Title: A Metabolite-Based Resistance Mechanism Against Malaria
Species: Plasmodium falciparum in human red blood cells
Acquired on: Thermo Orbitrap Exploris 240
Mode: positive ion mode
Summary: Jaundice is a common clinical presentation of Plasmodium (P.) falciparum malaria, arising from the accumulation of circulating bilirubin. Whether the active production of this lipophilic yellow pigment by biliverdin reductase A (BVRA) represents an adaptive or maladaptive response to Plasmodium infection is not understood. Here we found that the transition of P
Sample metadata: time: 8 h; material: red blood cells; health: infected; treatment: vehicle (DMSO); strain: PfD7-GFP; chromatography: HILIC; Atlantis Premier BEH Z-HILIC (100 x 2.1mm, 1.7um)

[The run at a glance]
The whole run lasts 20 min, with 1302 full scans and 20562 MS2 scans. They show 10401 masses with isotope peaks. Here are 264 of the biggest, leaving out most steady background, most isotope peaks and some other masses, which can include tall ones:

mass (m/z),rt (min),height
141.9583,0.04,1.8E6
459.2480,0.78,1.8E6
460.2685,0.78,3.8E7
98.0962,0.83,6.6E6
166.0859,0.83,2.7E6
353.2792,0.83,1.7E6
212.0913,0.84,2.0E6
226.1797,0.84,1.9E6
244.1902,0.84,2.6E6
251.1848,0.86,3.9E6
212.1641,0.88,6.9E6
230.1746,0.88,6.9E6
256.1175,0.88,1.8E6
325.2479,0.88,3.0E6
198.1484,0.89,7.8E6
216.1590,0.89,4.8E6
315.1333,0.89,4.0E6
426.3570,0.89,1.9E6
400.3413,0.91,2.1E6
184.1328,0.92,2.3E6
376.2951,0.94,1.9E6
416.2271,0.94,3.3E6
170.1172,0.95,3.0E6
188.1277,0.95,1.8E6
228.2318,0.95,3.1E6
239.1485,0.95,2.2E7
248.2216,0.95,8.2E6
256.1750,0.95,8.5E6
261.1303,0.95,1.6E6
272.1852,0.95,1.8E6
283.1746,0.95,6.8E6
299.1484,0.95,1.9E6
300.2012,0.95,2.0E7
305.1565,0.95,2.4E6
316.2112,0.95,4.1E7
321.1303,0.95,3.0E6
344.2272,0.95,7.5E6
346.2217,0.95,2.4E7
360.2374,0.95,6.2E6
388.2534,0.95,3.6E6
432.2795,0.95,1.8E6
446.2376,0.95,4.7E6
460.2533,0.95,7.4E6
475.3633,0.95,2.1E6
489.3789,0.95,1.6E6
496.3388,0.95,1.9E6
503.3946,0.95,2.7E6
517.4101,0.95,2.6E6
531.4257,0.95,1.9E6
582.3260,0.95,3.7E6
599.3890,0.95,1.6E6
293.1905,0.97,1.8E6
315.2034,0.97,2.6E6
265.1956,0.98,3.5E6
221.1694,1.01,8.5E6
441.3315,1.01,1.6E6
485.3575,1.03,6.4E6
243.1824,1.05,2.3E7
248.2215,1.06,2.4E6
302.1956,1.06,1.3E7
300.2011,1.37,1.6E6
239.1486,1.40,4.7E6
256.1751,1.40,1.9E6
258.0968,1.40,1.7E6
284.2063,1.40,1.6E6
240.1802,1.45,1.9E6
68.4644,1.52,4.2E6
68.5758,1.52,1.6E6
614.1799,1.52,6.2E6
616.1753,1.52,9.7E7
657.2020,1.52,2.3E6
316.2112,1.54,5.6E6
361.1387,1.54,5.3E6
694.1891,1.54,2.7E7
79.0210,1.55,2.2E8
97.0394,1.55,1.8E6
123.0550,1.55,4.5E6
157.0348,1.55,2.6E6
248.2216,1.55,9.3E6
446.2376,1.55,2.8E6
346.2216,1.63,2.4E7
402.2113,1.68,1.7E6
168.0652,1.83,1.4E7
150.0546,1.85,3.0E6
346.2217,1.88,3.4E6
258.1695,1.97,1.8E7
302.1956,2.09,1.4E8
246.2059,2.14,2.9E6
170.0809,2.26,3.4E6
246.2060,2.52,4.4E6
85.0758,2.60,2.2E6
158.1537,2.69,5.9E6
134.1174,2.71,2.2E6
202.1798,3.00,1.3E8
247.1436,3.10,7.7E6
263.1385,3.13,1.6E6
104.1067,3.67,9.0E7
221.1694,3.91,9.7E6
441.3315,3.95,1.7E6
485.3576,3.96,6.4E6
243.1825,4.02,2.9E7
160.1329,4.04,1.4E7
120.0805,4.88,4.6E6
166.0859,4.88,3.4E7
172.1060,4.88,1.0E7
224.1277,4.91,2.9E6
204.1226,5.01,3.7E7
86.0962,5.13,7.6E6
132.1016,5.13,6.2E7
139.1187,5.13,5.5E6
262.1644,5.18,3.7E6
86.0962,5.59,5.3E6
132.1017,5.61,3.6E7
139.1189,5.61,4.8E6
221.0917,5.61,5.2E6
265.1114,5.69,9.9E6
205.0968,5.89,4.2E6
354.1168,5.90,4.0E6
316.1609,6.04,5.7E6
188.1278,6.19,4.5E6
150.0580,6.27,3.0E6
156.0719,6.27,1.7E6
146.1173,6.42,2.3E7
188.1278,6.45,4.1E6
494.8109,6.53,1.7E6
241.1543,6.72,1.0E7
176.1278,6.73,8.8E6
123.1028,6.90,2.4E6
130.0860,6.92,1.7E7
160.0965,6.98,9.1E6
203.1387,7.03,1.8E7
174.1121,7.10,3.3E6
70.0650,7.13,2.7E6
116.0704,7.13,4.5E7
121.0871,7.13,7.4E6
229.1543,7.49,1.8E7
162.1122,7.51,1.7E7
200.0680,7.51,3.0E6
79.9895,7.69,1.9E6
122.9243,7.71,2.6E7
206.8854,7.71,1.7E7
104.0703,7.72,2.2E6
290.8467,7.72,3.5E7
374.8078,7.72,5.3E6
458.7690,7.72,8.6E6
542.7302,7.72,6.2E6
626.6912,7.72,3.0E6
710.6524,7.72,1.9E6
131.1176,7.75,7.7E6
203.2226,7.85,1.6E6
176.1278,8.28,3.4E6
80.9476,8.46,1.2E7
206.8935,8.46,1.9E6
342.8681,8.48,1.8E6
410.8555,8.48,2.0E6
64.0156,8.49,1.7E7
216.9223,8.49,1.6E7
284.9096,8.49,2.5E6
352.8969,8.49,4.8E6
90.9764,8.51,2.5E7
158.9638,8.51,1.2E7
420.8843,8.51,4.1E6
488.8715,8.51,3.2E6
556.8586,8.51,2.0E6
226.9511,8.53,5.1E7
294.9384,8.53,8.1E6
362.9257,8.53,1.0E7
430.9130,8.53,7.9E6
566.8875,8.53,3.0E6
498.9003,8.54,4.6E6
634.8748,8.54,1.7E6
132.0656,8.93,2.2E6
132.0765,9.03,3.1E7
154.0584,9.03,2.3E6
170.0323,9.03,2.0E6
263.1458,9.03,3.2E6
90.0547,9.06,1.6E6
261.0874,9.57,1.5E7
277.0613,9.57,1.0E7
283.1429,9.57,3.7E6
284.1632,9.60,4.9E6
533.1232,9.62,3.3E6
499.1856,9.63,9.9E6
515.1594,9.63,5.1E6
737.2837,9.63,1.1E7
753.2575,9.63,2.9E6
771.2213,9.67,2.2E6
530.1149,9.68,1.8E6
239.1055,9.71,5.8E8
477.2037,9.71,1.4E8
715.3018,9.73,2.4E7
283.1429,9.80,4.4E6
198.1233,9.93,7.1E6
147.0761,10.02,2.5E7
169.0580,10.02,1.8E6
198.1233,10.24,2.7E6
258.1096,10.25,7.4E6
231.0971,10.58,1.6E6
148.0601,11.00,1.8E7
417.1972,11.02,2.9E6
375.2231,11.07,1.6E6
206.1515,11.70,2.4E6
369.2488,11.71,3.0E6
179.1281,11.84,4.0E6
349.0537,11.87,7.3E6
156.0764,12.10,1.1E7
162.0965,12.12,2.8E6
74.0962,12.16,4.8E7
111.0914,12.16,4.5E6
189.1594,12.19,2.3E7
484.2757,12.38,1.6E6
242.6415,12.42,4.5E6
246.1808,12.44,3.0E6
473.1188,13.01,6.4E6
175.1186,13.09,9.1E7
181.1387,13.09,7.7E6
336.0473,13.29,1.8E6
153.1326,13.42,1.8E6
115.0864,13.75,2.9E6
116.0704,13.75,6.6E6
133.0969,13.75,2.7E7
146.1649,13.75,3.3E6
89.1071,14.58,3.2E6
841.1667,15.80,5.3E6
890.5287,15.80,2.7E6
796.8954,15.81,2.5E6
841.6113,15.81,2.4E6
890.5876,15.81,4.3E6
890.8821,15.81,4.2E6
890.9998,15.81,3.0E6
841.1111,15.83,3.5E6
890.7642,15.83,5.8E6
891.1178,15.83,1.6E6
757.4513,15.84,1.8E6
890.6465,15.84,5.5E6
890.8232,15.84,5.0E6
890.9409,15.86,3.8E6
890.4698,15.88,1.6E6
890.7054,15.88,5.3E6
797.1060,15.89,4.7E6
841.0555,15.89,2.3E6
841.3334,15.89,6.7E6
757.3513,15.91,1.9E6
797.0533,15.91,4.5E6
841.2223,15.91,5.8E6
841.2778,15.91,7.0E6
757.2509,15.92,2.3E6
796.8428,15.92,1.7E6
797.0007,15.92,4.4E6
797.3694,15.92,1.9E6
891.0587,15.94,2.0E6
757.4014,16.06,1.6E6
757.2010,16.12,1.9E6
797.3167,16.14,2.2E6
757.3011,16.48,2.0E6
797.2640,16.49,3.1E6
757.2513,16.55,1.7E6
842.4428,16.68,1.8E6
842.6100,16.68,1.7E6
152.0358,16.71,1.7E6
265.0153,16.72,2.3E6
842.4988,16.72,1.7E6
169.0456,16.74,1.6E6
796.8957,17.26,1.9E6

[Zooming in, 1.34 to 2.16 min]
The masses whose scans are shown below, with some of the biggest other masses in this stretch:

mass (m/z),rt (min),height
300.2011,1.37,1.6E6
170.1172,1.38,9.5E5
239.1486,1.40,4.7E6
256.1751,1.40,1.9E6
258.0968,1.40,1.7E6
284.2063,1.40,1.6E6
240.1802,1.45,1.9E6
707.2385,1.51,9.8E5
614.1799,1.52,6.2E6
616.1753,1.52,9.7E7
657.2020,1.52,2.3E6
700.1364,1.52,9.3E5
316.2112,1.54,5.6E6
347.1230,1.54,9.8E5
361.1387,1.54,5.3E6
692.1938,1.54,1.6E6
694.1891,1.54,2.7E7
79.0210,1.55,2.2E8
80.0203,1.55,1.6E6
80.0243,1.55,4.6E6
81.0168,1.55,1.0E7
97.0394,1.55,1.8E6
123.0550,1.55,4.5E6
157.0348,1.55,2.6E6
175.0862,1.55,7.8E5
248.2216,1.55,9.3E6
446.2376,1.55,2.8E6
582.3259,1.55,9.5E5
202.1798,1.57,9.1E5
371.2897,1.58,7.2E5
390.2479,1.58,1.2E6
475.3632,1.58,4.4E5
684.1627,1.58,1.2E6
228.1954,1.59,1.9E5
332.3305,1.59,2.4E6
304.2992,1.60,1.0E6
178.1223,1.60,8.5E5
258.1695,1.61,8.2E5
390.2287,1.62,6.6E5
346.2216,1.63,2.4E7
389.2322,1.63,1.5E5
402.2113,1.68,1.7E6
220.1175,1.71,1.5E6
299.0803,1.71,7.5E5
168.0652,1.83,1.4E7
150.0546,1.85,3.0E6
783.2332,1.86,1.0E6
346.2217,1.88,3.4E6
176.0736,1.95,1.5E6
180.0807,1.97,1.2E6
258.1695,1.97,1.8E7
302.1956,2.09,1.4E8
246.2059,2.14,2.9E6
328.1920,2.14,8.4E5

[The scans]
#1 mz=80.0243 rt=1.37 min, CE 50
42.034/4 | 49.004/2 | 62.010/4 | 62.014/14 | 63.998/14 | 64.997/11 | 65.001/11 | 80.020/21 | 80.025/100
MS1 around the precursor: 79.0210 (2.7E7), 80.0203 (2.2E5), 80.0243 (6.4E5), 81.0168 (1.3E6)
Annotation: Composition C2H7OS+; not identified further. What was isolated is the M+1 isotope of that ion.

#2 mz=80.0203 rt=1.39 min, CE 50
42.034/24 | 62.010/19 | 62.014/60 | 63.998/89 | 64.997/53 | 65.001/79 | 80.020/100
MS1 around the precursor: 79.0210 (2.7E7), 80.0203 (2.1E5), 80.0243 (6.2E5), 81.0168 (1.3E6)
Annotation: Formula: undetermined. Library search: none. The spectrum may be mixed.

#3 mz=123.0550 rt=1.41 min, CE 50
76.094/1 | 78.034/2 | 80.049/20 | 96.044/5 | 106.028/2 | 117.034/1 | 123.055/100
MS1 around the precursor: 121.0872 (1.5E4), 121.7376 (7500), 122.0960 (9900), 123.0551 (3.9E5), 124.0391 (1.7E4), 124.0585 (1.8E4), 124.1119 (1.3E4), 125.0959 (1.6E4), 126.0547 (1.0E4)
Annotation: [M+H]+ of C6H6N2O; probably Nicotinamide, NC(=O)c1cccnc1 or a near isomer. Likely class: Pyridines and derivatives.
Fragment ions: 78.034 = C5H4N+ (loss of CH3NO); 80.049 = C5H6N+ (loss of HNCO); 96.044 = C5H6NO+ (loss of HCN); 106.028 = C6H4NO+ (loss of NH3); 123.055 = C6H7N2O+ (precursor)
Ranked candidates for C6H6N2O [M+H]+: Nicotinamide, NC(=O)c1cccnc1: 0.44; not listed: 0.56

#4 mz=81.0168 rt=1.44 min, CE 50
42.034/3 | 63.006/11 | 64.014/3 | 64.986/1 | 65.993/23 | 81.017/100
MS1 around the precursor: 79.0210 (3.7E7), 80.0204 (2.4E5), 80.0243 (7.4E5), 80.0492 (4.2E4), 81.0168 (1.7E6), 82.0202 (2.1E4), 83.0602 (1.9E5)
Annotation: Mass differences fit H2O to 63.006. Fragments with one fitting formula: 42.034 C2H4N+. Formula: undetermined. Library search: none.

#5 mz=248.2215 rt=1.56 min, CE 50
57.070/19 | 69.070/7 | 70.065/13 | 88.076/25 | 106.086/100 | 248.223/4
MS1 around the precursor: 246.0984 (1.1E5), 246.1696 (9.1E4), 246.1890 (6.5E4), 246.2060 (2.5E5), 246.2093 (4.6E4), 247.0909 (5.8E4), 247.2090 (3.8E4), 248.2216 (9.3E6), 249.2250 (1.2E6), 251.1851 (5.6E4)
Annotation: Composition C13H30NO3+; not identified further. Likely class: Organonitrogen compounds.
Fragment ions: 57.070 = C4H9+ (loss of C9H21NO3); 69.070 = C5H9+; 70.065 = C4H8N+; 88.076 = C4H10NO+ (loss of C9H20O2); 106.086 = C4H12NO2+ (loss of C9H18O); 248.223 = C13H30NO3+ (precursor)

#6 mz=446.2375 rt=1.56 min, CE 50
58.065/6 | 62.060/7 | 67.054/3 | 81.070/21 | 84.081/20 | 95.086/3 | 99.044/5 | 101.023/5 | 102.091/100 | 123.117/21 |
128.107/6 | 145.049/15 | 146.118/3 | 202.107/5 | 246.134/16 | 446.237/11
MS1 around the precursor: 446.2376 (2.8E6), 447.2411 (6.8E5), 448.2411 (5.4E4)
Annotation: Ion formula probably C21H36NO9+.
Fragment ions: 58.065 = C3H8N+; 62.060 = C2H8NO+; 81.070 = C6H9+; 84.081 = C5H10N+; 99.044 = C5H7O2+; 101.023 = C4H5O3+; 102.091 = C5H12NO+; 123.117 = C9H15+; 128.107 = C7H14NO+; 145.049 = C6H9O4+; 202.107 = C9H16NO4+; 246.134 = C11H20NO5+; 446.237 = C21H36NO9+ (precursor)

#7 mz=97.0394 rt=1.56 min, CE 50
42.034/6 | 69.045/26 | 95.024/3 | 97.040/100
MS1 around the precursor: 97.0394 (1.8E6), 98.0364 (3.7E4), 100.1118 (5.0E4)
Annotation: C4H5N2O+; most likely C4H4N2O as [M+H]+. No structure assigned.
Fragment ions: 42.034 = C2H4N+ (loss of C2HNO); 69.045 = C3H5N2+ (loss of CO); 97.040 = C4H5N2O+ (precursor)
Ranked candidates for C4H4N2O [M+H]+: 1H-imidazole-5-carbaldehyde, O=Cc1cnc[nH]1: 0.49; not listed: 0.51

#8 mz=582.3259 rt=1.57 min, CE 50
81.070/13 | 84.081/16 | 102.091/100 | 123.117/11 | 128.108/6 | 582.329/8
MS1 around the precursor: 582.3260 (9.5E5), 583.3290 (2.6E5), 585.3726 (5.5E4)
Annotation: Tentative formulas, best first: C30H48NO10+, score 0.88. Under C30H48NO10+: fragment formulas: 123.117 C9H15+, 81.070 C6H9+. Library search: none.

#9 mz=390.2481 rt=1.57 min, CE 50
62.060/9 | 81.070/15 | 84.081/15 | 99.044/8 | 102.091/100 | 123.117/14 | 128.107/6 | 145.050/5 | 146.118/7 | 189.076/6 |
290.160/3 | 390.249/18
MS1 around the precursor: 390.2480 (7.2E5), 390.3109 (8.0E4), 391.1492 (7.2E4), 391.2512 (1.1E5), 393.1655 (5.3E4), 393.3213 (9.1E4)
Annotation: Ion formula probably C19H36NO7+.
Fragment ions: 62.060 = C2H8NO+; 81.070 = C6H9+; 84.081 = C5H10N+; 99.044 = C5H7O2+; 102.091 = C5H12NO+; 123.117 = C9H15+; 128.107 = C7H14NO+; 145.050 = C6H9O4+; 146.118 = C7H16NO2+; 189.076 = C8H13O5+; 390.249 = C19H36NO7+ (precursor)

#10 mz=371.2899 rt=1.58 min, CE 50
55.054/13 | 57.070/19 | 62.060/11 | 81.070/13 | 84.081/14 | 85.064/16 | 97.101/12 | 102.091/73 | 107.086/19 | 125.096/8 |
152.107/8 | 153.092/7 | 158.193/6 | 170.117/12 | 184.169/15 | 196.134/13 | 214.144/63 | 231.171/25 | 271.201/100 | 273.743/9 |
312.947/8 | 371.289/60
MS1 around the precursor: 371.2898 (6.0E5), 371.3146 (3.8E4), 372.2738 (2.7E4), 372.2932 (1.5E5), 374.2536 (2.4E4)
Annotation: C20H39N2O4+; most likely C20H38N2O4 as [M+H]+. No structure assigned.
Fragment ions: 55.054 = C4H7+; 57.070 = C4H9+; 62.060 = C2H8NO+; 81.070 = C6H9+; 84.081 = C5H10N+; 85.064 = C5H9O+; 97.101 = C7H13+; 102.091 = C5H12NO+; 107.086 = C8H11+; 125.096 = C8H13O+; 152.107 = C9H14NO+; 153.092 = C9H13O2+; 170.117 = C9H16NO2+; 184.169 = C11H22NO+ (loss of C9H17NO3); 196.134 = C11H18NO2+ (loss of C9H21NO2); 214.144 = C11H20NO3+ (loss of C9H19NO); 231.171 = C11H23N2O3+ (loss of C9H16O); 271.201 = C14H27N2O3+ (loss of C6H12O); 371.289 = C20H39N2O4+ (precursor)

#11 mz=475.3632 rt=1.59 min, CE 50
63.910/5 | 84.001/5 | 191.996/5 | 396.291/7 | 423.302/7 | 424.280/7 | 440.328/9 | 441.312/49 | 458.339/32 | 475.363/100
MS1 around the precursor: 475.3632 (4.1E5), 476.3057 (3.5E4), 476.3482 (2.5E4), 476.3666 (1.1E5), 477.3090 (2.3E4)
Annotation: Ion formula probably C27H47N4O3+.

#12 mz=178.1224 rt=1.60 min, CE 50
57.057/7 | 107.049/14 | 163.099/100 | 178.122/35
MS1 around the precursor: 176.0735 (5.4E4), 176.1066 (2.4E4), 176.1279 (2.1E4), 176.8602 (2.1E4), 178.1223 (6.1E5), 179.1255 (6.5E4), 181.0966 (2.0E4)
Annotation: Composition C11H16NO+; not identified further.
Fragment ions: 107.049 = C7H7O+ (loss of C4H9N); 163.099 = C10H13NO+•; 178.122 = C11H16NO+ (precursor)

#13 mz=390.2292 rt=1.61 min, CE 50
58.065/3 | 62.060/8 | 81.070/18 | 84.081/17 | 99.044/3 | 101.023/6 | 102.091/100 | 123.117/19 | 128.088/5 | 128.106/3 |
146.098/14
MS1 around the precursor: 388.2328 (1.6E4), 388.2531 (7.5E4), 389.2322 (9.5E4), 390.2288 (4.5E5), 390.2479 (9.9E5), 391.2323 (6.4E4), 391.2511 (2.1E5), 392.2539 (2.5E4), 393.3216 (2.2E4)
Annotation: Fragments with one fitting formula: 123.117 C9H15+, 102.091 C5H12NO+, 101.023 C4H5O3+, 84.081 C5H10N+, 81.070 C6H9+, 62.060 C2H8NO+. Often a marker: 84.081 (lysine or pipecolate immonium); isomers are possible. Formula: undetermined. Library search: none. The spectrum may be mixed.

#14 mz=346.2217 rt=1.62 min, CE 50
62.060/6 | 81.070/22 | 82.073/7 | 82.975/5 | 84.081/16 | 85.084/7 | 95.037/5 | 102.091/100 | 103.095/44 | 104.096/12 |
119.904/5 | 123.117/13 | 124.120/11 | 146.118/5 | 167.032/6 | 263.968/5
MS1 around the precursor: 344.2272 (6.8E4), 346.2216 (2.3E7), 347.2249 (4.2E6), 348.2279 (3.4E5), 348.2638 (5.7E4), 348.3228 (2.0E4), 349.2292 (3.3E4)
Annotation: C17H32NO6+; most likely C17H31NO6 as [M+H]+. No structure assigned.
Fragment ions: 62.060 = C2H8NO+; 81.070 = C6H9+; 84.081 = C5H10N+; 102.091 = C5H12NO+; 123.117 = C9H15+; 146.118 = C7H16NO2+
Ranked candidates for C17H31NO6 [M+H]+: CC1(C)CC(OC(=O)CCC(=O)OCCO)CC(C)(C)N1CCO (in silico): 0.16; CC1(C)CC(OCCOC(=O)CCC(=O)O)CC(C)(C)N1CCO (in silico): 0.05; not listed: 0.79

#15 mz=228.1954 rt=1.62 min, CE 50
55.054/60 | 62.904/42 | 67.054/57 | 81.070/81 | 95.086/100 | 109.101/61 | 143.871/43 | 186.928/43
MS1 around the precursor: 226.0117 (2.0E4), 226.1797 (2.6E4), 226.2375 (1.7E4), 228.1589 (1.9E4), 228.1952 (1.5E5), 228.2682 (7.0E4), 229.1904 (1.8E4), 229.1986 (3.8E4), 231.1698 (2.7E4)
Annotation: Composition C13H26NO2+; not identified further.
Fragment ions: 55.054 = C4H7+ (loss of C9H19NO2); 67.054 = C5H7+ (loss of C8H19NO2); 81.070 = C6H9+ (loss of C7H17NO2); 95.086 = C7H11+ (loss of C6H15NO2); 109.101 = C8H13+ (loss of C5H13NO2)

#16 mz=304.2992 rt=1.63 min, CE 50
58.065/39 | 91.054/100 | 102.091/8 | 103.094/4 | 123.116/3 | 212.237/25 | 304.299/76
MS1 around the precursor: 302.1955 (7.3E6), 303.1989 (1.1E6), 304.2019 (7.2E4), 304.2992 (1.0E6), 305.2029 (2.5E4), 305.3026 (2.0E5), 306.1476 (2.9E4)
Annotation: Composition C21H38N+; not identified further. Likely class: Benzene and substituted derivatives.
Fragment ions: 58.065 = C3H8N+; 91.054 = C7H7+; 212.237 = C14H30N+ (loss of C7H8); 304.299 = C21H38N+ (precursor)

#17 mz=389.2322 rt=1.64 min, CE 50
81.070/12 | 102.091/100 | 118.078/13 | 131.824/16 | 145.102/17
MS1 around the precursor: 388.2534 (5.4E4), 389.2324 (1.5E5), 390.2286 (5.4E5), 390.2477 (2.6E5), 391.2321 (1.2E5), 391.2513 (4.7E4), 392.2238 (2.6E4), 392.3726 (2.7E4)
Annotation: Fragments with one fitting formula: 102.091 C5H12NO+, 81.070 C6H9+. Formula: undetermined. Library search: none.

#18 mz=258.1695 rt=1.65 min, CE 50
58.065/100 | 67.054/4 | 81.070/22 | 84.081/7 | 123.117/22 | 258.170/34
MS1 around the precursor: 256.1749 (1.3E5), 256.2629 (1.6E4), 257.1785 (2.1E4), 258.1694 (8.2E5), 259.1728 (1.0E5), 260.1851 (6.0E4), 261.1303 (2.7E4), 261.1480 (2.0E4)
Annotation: Composition C13H24NO4+; not identified further.
Fragment ions: 58.065 = C3H8N+; 81.070 = C6H9+ (loss of C7H15NO4); 84.081 = C5H10N+ (loss of C8H14O4); 123.117 = C9H15+ (loss of C4H9NO4); 258.170 = C13H24NO4+ (precursor)

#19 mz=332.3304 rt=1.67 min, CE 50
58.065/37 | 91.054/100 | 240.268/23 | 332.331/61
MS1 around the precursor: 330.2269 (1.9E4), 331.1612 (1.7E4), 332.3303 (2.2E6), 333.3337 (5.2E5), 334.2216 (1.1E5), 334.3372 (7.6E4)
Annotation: Benzyl-dimethyl-tetradecylammonium, CCCCCCCCCCCCCC[N+](C)(C)Cc1ccccc1 or a close isomer (C23H42N, [M]+). Likely class: Benzene and substituted derivatives.
Fragment ions: 58.065 = C3H8N+; 91.054 = C7H7+; 240.268 = C16H34N+ (loss of C7H8); 332.331 = C23H42N+ (precursor)

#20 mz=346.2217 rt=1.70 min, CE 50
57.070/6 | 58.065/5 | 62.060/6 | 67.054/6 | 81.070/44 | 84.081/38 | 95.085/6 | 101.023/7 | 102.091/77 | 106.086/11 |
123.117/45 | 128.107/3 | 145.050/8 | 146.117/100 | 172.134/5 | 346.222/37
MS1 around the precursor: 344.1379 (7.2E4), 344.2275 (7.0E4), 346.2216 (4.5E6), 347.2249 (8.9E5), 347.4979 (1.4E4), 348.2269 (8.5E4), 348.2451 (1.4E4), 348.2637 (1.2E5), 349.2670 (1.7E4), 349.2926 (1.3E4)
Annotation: Composition C17H32NO6+; not identified further.
Fragment ions: 57.070 = C4H9+; 58.065 = C3H8N+; 62.060 = C2H8NO+; 67.054 = C5H7+; 81.070 = C6H9+; 84.081 = C5H10N+; 95.085 = C7H11+; 101.023 = C4H5O3+; 102.091 = C5H12NO+; 106.086 = C4H12NO2+; 123.117 = C9H15+; 145.050 = C6H9O4+; 146.117 = C7H16NO2+; 172.134 = C9H18NO2+ (loss of C8H14O4); 346.222 = C17H32NO6+ (precursor)

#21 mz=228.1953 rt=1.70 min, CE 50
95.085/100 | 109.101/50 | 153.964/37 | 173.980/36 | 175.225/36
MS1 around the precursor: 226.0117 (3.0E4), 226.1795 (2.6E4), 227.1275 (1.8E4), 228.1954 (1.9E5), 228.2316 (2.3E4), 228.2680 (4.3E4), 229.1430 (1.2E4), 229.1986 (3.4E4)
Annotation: Composition C13H26NO2+; not identified further.
Fragment ions: 95.085 = C7H11+ (loss of C6H15NO2); 109.101 = C8H13+ (loss of C5H13NO2)

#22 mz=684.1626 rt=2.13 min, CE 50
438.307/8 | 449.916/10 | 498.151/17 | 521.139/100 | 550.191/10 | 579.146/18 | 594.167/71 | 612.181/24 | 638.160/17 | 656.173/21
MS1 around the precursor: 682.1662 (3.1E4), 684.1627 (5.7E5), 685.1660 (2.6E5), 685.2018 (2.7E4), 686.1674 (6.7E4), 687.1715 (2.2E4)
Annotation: Tentative formulas, best first: C24H35N3O18P+, score 0.10. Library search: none.

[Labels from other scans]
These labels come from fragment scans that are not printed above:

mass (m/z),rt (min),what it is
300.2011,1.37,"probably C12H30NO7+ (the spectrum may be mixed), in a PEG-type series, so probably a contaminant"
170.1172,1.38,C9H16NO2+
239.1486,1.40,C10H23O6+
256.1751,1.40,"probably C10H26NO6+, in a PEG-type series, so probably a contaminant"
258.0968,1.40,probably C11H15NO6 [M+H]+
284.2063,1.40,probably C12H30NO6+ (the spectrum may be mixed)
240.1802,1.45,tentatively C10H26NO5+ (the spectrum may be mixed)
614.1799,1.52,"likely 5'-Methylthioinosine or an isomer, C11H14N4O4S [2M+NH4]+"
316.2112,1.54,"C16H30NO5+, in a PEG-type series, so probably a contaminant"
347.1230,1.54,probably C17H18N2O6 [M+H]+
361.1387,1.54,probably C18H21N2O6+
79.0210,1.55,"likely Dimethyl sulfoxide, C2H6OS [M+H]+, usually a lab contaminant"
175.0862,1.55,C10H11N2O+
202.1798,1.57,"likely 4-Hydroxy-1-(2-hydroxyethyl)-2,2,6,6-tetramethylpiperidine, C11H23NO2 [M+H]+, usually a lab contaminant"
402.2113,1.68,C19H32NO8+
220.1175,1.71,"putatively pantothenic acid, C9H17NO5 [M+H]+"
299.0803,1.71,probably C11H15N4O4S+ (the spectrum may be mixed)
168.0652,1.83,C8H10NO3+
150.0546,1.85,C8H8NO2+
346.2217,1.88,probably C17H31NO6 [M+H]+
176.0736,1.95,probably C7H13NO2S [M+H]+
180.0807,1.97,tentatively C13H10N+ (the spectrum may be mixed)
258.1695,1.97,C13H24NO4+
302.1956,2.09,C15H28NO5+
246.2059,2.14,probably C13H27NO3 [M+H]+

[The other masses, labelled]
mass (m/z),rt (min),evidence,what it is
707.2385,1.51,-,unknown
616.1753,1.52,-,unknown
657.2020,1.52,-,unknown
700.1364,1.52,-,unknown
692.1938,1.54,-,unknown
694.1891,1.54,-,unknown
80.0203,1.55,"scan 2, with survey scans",probably an isotope peak of 79.0210
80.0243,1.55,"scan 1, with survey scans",probably an isotope peak of 79.0210
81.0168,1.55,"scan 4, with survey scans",probably an isotope peak of 79.0210
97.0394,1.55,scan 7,probably C4H4N2O [M+H]+
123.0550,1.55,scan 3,"likely Nicotinamide or an isomer, C6H6N2O [M+H]+"
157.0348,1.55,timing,"probably [2M+H]+ of the molecule that gives 79.0210 (likely Dimethyl sulfoxide), usually a lab contaminant"
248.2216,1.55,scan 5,C13H30NO3+
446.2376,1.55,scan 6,tentatively C21H36NO9+
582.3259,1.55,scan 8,unknown
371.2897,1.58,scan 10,probably C20H38N2O4 [M+H]+
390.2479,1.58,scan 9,tentatively C19H36NO7+
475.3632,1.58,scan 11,tentatively C27H47N4O3+
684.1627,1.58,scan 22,unknown
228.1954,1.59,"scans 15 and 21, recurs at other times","C13H26NO2+ (perhaps background, or a peak's tail)"
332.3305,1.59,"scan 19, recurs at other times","Benzyl-dimethyl-tetradecylammonium or an isomer, C23H42N [M]+, usually a lab contaminant (perhaps background, or a peak's tail)"
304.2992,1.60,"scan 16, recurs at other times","C21H38N+ (perhaps background, or a peak's tail)"
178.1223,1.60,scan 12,C11H16NO+
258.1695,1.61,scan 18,C13H24NO4+
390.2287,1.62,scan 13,unknown
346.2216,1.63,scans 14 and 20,probably C17H31NO6 [M+H]+
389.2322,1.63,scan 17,unknown
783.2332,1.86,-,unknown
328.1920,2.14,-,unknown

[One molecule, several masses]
- At 1.55 min, 2 masses probably come from one molecule, likely Dimethyl sulfoxide (C2H6OS), usually a lab contaminant: 79.0210 [M+H]+ and 157.0348 [2M+H]+.